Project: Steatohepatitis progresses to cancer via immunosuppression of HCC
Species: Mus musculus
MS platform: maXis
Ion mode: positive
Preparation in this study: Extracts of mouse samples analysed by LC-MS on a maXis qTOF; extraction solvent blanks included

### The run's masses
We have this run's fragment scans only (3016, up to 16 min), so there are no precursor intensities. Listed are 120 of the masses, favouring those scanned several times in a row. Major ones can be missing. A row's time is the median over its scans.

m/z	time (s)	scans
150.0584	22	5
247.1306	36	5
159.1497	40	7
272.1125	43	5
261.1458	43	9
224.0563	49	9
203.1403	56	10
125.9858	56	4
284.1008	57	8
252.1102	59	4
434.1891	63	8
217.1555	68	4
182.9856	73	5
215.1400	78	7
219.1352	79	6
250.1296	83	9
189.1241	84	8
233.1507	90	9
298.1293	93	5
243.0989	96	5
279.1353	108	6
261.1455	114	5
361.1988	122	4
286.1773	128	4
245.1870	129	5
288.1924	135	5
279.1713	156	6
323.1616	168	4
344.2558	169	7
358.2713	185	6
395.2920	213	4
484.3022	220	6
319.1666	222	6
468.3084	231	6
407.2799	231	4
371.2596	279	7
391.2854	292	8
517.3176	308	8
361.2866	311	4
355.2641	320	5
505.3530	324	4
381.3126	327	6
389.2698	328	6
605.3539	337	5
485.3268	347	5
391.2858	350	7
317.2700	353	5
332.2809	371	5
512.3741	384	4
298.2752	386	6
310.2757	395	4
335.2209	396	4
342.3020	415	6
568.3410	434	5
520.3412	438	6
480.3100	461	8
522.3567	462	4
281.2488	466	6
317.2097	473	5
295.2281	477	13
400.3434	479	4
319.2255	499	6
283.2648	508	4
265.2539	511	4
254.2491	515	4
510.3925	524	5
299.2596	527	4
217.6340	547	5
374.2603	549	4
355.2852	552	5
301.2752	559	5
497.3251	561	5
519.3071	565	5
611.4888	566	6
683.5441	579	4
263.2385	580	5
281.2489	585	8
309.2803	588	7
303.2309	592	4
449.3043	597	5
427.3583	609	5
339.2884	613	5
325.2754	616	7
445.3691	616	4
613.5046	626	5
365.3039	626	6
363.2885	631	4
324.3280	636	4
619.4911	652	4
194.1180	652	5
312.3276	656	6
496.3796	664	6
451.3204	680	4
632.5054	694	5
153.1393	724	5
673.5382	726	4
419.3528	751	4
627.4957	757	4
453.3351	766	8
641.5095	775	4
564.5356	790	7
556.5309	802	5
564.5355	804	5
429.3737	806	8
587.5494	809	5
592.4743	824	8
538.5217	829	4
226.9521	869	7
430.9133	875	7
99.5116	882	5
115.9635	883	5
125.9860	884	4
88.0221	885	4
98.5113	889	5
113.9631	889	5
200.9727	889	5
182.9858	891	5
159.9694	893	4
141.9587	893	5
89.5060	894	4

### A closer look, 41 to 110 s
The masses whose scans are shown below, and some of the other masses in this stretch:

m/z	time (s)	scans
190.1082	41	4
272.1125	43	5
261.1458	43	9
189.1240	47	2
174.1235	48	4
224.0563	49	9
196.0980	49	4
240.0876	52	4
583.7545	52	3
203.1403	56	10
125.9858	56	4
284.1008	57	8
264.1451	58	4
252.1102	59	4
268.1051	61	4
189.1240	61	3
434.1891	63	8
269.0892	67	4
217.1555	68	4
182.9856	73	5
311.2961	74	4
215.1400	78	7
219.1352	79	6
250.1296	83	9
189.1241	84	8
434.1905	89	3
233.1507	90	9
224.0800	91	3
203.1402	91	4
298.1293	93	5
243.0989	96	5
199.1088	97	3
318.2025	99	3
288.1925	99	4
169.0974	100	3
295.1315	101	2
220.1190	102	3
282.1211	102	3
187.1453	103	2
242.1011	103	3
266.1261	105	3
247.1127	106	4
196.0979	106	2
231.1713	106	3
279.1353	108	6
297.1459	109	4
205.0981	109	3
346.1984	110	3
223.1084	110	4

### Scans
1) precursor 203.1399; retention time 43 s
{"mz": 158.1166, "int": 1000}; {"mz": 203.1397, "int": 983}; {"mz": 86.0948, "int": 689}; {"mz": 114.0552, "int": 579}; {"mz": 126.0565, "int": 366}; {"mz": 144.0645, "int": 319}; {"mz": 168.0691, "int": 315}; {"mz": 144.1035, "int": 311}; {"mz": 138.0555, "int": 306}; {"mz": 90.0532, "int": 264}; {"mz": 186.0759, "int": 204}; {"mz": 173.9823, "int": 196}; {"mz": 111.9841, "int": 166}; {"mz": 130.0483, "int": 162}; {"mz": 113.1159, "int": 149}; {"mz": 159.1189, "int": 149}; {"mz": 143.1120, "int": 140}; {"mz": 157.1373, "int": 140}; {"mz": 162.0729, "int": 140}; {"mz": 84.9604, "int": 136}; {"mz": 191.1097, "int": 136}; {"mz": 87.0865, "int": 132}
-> Best ion formula, uncertain: C9H19N2O3+. Some main peaks are unassigned, so the spectrum may be mixed.

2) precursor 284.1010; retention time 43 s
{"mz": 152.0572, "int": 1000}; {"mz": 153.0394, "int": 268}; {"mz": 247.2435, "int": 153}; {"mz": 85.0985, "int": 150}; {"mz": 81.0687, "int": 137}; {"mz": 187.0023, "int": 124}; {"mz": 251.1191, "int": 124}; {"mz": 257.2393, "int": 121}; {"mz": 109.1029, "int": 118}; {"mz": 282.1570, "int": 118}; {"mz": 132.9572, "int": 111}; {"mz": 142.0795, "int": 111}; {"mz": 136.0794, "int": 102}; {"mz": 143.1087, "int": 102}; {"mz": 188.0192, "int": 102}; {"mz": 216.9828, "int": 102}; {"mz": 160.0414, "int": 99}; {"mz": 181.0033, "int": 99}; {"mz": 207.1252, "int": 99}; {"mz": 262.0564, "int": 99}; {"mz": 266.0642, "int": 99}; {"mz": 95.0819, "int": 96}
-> Ion formula C10H14N5O5+; adduct and structure open. This scan alone may not settle the call.

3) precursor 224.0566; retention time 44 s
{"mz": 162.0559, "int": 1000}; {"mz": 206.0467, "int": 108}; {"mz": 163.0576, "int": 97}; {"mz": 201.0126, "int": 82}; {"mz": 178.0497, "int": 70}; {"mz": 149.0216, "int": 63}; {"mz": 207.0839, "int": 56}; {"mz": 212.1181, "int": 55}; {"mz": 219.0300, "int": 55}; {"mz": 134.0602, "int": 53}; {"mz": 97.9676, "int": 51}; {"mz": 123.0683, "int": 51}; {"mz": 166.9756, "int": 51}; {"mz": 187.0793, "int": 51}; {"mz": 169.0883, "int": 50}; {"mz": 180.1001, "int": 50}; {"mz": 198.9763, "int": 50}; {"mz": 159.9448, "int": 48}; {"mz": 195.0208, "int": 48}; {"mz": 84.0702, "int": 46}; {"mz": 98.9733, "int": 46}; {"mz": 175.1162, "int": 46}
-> Best ion formula, uncertain: C10H10NO5+. Estimated probability 0.61.
Annotated peaks:
134.0602: C8H8NO+ (C2H2O4 lost)
162.0559: C9H8NO2+ (CH2O3 lost)
178.0497: C9H8NO3+ (CH2O2 lost)

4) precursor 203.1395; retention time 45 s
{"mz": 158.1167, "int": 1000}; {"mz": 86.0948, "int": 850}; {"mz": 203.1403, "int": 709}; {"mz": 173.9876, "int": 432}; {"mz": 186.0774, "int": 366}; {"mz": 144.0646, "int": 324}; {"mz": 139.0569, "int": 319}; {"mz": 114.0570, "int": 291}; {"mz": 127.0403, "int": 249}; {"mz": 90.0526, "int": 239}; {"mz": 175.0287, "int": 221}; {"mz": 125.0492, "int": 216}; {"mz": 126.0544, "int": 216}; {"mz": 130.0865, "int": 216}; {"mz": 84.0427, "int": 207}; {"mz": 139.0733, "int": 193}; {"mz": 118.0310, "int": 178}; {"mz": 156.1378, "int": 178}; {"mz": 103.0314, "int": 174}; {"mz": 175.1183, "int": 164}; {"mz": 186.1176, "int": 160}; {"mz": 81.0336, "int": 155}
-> Ion formula C9H19N2O3+; adduct and structure open. This scan alone may not settle the call. Some main peaks are unassigned, so the spectrum may be mixed.

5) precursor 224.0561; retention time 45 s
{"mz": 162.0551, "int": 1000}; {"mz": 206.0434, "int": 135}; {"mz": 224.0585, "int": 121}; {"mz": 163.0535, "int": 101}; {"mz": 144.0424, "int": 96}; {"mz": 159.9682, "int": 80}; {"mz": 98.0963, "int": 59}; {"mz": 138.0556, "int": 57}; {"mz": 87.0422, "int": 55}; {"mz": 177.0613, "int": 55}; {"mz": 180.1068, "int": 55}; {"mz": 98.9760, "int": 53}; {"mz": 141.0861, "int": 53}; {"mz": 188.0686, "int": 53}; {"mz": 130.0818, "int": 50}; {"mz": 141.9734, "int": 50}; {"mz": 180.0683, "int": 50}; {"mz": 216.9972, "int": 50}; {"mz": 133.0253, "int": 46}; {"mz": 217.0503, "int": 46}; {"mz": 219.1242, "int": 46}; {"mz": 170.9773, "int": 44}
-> Ion C10H10NO5+, likely [M+H]+ of C10H9NO5; structure open. Estimated probability 0.71.
Annotated peaks:
138.0556: C7H8NO2+ (C3H2O3 lost)
162.0551: C9H8NO2+ (CH2O3 lost)
Candidates for C10H9NO5 [M+H]+, with the chance of each:
3,6,7-trihydroxy-4H-isoquinoline-3-carboxylic acid, O=C(O)C1(O)Cc2cc(O)c(O)cc2C=N1, p=0.15
2-(5-methoxy-2-nitrophenyl)propanedial, COc1ccc([N+](=O)[O-])c(C(C=O)C=O)c1, p=0.05
not listed, p=0.80

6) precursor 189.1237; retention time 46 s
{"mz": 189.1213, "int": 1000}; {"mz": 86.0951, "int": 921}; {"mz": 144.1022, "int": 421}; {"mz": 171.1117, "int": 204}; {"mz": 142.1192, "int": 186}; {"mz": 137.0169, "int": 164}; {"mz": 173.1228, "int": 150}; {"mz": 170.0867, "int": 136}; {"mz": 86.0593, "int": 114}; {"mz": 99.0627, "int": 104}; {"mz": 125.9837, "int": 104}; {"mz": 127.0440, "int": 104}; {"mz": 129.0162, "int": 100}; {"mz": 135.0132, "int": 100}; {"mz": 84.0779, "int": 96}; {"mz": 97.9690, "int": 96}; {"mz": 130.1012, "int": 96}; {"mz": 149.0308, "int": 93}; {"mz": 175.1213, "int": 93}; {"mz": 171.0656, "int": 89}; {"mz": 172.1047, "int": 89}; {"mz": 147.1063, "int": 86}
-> Precursor loses H2O to 171.1117, CH3NO to 144.1022. Fragments with one fitting formula: 144.1022 C7H14NO2+, 86.0593 C4H8NO+.

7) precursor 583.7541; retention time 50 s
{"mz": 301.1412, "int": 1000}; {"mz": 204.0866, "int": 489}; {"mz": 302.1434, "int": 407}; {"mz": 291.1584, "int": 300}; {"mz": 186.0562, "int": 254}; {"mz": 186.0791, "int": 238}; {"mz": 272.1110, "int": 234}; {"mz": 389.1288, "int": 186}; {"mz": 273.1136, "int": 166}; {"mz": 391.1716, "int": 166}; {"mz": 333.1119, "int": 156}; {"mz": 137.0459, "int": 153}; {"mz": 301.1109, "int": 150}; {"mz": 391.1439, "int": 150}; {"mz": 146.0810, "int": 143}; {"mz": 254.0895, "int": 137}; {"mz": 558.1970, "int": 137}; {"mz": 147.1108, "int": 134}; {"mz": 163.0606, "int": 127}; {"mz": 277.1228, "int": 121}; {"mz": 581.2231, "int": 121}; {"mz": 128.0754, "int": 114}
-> Fragments with one fitting formula: 146.0810 C6H12NO3+, 137.0459 C5H5N4O+.

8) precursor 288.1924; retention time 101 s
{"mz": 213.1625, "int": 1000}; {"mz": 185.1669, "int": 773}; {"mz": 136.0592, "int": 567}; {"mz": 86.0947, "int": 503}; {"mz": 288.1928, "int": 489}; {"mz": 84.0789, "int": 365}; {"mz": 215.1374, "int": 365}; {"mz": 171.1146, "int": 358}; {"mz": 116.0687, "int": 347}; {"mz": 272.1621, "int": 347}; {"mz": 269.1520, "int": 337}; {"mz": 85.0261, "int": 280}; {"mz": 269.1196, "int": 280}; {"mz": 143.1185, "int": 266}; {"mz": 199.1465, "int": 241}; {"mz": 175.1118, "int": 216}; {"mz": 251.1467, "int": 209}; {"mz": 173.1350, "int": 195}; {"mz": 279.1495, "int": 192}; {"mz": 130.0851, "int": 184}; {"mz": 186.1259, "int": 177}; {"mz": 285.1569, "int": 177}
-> Best ion formula, uncertain: C13H26N3O4+. This scan alone may not settle the call.

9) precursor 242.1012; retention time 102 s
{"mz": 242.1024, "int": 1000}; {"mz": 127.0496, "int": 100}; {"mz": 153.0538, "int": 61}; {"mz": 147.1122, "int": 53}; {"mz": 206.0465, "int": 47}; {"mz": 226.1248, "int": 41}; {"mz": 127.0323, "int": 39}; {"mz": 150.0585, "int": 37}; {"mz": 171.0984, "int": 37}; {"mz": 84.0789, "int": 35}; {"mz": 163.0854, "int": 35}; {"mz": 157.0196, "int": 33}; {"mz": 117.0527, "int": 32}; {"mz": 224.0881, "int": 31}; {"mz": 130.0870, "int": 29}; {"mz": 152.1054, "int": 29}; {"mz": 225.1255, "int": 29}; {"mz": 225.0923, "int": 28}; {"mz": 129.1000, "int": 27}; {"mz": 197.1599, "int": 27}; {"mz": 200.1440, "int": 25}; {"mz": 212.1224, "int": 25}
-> Fragments with one fitting formula: 130.0870 C6H12NO2+.

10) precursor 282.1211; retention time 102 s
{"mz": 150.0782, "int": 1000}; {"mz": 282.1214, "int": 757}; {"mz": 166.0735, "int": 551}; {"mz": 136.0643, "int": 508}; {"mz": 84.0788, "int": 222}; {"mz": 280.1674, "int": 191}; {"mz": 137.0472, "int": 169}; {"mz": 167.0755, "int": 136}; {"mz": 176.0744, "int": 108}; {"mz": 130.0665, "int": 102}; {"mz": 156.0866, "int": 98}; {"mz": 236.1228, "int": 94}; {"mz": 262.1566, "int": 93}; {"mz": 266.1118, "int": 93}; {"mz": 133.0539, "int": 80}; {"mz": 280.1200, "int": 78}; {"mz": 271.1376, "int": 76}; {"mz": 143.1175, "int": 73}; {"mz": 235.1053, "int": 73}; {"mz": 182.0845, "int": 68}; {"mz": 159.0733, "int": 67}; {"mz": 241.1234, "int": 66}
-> Best ion formula, uncertain: C11H16N5O4+. Estimated probability 0.68.
Annotated peaks:
137.0472: C7H7NO2+•
150.0782: C6H8N5+
166.0735: C8H10N2O2+•
282.1214: precursor

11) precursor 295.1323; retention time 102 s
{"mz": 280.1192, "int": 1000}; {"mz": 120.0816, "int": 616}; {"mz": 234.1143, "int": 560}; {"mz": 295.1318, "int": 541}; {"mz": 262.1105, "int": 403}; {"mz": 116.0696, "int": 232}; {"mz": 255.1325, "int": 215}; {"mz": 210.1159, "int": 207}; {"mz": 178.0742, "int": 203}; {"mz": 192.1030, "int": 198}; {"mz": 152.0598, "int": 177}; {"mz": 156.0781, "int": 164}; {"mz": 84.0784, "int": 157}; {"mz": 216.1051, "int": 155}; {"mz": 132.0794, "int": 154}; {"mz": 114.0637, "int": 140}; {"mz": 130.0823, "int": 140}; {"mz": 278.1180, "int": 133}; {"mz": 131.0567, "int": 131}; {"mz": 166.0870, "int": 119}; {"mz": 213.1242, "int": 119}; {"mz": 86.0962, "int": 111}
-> Fragments with one fitting formula: 120.0816 C8H10N+, 86.0962 C5H12N+. Often a marker: 120.0816 (phenylalanine immonium); isomers are possible.

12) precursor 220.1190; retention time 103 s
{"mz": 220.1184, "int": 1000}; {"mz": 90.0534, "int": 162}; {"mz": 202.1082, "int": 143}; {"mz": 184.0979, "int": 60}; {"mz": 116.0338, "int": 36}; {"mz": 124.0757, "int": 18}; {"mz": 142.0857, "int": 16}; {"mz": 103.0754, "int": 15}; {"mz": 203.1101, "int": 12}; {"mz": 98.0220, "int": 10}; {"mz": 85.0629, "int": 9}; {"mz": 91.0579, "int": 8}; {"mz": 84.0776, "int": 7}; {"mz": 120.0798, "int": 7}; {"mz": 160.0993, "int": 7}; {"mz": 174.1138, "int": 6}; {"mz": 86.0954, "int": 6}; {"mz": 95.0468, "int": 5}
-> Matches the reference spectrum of pantothenic acid. Formula C9H17NO5, ion [M+H]+, structure CC(C)(CO)C(O)C(=O)NCCC(=O)O. Class: Organic oxygen compounds > Organooxygen compounds.
Annotated peaks:
103.0754: C5H11O2+
116.0338: C4H6NO3+
124.0757: C7H10NO+
142.0857: C7H12NO2+ (C2H6O3 lost)
184.0979: C9H14NO3+ (2 H2O lost)
202.1082: C9H16NO4+ (H2O lost)
220.1184: precursor

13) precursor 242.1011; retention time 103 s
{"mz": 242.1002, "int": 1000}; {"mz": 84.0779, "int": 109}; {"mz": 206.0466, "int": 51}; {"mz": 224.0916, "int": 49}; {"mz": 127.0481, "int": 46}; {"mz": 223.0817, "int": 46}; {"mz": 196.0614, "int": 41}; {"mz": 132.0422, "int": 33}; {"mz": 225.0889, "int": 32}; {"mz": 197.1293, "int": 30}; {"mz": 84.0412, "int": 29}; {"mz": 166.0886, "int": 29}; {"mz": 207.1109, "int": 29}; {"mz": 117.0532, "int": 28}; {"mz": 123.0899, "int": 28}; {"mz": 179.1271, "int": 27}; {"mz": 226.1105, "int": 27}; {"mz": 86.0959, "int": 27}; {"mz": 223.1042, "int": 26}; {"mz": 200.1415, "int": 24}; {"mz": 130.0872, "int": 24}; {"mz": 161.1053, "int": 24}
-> Appears at about the same time as scan 12, and together they fit one molecule, C9H17NO5, as [M+H]+ there and [M+Na]+ here. That would make the ion C9H17NNaO5+.

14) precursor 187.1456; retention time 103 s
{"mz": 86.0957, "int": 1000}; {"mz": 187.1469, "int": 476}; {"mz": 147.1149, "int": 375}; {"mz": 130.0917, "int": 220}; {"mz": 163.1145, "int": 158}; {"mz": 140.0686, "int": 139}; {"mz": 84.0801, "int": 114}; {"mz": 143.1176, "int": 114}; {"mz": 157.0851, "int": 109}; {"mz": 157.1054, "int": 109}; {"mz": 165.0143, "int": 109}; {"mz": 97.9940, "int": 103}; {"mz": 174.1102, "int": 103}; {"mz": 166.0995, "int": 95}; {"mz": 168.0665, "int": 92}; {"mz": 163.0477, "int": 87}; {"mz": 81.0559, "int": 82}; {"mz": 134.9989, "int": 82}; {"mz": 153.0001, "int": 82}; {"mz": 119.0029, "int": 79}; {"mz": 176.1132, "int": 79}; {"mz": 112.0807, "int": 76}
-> Best ion formula, uncertain: C9H19N2O2+. This scan alone may not settle the call.

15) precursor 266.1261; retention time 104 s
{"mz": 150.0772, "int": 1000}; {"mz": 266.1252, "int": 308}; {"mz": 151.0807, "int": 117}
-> Best ion formula, uncertain: C11H16N5O3+. This scan alone may not settle the call. Estimated probability 0.79.
Annotated peaks:
150.0772: C6H8N5+
266.1252: precursor

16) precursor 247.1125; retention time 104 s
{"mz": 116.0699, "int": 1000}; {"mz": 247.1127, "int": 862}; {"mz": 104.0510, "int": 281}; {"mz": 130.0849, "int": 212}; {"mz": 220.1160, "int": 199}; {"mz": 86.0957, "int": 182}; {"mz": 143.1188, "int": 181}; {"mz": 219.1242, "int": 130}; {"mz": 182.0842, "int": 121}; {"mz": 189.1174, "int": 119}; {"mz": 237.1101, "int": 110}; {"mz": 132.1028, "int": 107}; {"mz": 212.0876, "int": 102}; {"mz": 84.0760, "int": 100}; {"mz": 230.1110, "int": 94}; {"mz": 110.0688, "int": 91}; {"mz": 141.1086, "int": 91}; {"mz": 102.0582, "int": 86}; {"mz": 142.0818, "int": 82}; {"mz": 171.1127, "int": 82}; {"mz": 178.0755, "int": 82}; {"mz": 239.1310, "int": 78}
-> Best ion formula, uncertain: C10H19N2O3S+. This scan alone may not settle the call. Estimated probability 0.71.
Annotated peaks:
86.0957: C5H12N+
116.0699: C5H10NO2+
132.1028: C6H14NO2+
143.1188: C7H15N2O+
171.1127: C8H15N2O2+ (C2H4OS lost)
182.0842: C6H16NO3S+ (C4H3N lost)
247.1127: precursor
Candidates for C10H18N2O3S [M+H]+, with the chance of each:
Methionylproline, CSCCC(N)C(=O)N1CCCC1C(=O)O, p=0.24
not listed, p=0.76

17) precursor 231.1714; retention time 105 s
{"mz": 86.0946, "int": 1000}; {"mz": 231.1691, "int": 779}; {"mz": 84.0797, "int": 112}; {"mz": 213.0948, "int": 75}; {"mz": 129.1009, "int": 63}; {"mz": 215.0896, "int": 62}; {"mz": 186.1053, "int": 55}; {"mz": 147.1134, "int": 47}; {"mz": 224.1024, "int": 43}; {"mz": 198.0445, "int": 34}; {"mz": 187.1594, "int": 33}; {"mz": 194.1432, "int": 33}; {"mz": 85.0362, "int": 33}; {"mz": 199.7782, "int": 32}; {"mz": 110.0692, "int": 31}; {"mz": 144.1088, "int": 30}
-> Ion formula C11H23N2O3+; adduct and structure open. This scan alone may not settle the call.

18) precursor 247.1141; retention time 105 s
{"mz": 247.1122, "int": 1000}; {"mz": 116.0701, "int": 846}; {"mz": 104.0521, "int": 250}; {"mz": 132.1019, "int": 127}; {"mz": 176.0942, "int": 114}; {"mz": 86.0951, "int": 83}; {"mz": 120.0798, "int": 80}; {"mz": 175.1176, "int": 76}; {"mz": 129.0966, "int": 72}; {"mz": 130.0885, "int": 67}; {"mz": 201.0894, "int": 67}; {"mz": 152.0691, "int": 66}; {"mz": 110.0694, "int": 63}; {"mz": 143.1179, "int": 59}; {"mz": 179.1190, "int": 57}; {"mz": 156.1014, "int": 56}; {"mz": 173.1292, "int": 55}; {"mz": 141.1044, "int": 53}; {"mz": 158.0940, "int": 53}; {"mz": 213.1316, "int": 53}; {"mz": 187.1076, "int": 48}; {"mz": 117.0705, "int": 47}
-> Fragments with one fitting formula: 116.0701 C5H10NO2+.

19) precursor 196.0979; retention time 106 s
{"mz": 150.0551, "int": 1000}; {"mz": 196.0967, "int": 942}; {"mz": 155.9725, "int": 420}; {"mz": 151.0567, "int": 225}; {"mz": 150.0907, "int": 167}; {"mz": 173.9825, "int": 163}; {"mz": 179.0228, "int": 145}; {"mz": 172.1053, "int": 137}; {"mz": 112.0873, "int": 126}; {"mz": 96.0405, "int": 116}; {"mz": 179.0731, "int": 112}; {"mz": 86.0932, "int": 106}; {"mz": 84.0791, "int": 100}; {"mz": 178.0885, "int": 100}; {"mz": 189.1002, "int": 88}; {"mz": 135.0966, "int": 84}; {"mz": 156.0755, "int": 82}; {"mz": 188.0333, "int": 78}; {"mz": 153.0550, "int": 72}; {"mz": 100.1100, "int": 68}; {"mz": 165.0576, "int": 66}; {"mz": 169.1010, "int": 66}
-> Ion formula C10H14NO3+; adduct and structure open.

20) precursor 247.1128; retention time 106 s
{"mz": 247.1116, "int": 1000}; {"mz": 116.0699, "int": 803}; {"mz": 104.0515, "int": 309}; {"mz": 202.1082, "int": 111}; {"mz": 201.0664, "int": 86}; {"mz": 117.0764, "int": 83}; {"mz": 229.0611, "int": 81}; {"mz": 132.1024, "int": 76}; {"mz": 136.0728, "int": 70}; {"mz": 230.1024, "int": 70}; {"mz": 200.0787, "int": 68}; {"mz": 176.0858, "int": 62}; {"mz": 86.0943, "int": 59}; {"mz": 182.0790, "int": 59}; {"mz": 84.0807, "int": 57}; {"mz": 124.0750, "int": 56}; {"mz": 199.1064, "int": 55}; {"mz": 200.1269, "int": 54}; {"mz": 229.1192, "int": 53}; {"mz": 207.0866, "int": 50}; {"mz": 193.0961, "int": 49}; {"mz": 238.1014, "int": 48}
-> Best ion formula, uncertain: C10H19N2O3S+. This scan alone may not settle the call. Estimated probability 0.71.
Annotated peaks:
84.0807: C5H10N+
116.0699: C5H10NO2+
124.0750: C7H10NO+
132.1024: C6H14NO2+
247.1116: precursor
Candidates for C10H18N2O3S [M+H]+, with the chance of each:
Methionylproline, CSCCC(N)C(=O)N1CCCC1C(=O)O, p=0.24
not listed, p=0.76

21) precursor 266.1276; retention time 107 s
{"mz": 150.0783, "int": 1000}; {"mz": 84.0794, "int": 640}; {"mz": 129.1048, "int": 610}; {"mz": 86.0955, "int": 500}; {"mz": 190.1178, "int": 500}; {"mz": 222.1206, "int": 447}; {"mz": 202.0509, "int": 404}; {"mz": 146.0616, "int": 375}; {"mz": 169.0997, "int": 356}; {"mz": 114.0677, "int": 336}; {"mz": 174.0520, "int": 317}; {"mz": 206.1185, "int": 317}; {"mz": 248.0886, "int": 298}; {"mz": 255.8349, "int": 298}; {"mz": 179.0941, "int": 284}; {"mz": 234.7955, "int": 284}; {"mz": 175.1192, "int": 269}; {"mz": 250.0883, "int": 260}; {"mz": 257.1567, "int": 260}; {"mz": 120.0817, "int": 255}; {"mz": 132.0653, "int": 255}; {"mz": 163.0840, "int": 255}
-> Fragments with one fitting formula: 132.0653 C5H10NO3+, 120.0817 C8H10N+. Often a marker: 120.0817 (phenylalanine immonium); isomers are possible.

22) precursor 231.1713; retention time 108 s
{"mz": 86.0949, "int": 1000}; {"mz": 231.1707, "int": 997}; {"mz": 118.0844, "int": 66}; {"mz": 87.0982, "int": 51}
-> Ion formula C11H23N2O3+; adduct and structure open. This scan alone may not settle the call.

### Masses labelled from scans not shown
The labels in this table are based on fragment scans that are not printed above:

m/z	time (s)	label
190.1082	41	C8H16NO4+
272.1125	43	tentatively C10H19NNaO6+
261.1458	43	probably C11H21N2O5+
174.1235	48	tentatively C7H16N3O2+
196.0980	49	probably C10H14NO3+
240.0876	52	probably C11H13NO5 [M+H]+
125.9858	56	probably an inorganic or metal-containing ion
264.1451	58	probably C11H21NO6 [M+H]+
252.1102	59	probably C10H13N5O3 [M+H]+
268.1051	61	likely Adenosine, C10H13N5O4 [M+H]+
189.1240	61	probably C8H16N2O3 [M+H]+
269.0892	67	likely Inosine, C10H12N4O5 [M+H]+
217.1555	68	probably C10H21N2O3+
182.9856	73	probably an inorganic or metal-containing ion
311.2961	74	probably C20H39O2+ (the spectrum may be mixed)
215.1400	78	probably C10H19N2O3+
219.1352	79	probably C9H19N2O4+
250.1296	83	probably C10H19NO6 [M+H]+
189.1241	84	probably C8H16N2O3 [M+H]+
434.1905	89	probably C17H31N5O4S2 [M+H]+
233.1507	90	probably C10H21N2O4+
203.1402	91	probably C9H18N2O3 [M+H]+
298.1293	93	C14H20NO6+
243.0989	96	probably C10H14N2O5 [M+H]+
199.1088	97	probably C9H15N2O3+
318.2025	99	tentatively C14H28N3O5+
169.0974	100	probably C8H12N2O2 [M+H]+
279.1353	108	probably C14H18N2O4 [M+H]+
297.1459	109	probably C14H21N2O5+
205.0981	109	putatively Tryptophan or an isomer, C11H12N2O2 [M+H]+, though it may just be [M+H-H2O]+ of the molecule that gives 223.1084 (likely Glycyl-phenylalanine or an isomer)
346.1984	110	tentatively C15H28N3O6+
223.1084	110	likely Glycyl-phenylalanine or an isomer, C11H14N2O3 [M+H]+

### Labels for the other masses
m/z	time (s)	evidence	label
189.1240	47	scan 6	unknown
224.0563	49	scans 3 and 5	probably C10H9NO5 [M+H]+
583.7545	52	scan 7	unknown
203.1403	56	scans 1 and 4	tentatively C9H19N2O3+ (the spectrum may be mixed)
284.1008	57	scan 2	probably C10H14N5O5+
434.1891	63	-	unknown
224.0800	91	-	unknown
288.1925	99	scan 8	tentatively C13H26N3O4+
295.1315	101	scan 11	unknown
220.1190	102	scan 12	putatively pantothenic acid, C9H17NO5 [M+H]+
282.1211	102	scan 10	tentatively C11H16N5O4+
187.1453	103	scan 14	tentatively C9H19N2O2+
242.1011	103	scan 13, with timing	probably [M+Na]+ of the molecule that gives 220.1190 (putatively pantothenic acid)
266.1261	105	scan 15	tentatively C11H16N5O3+
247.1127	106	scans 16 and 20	tentatively C10H19N2O3S+
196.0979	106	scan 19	probably C10H14NO3+
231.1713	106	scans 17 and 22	probably C11H23N2O3+

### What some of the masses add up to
- At 102 s, 2 masses probably come from one molecule, putatively pantothenic acid (C9H17NO5): 220.1190 [M+H]+ and 242.1011 [M+Na]+.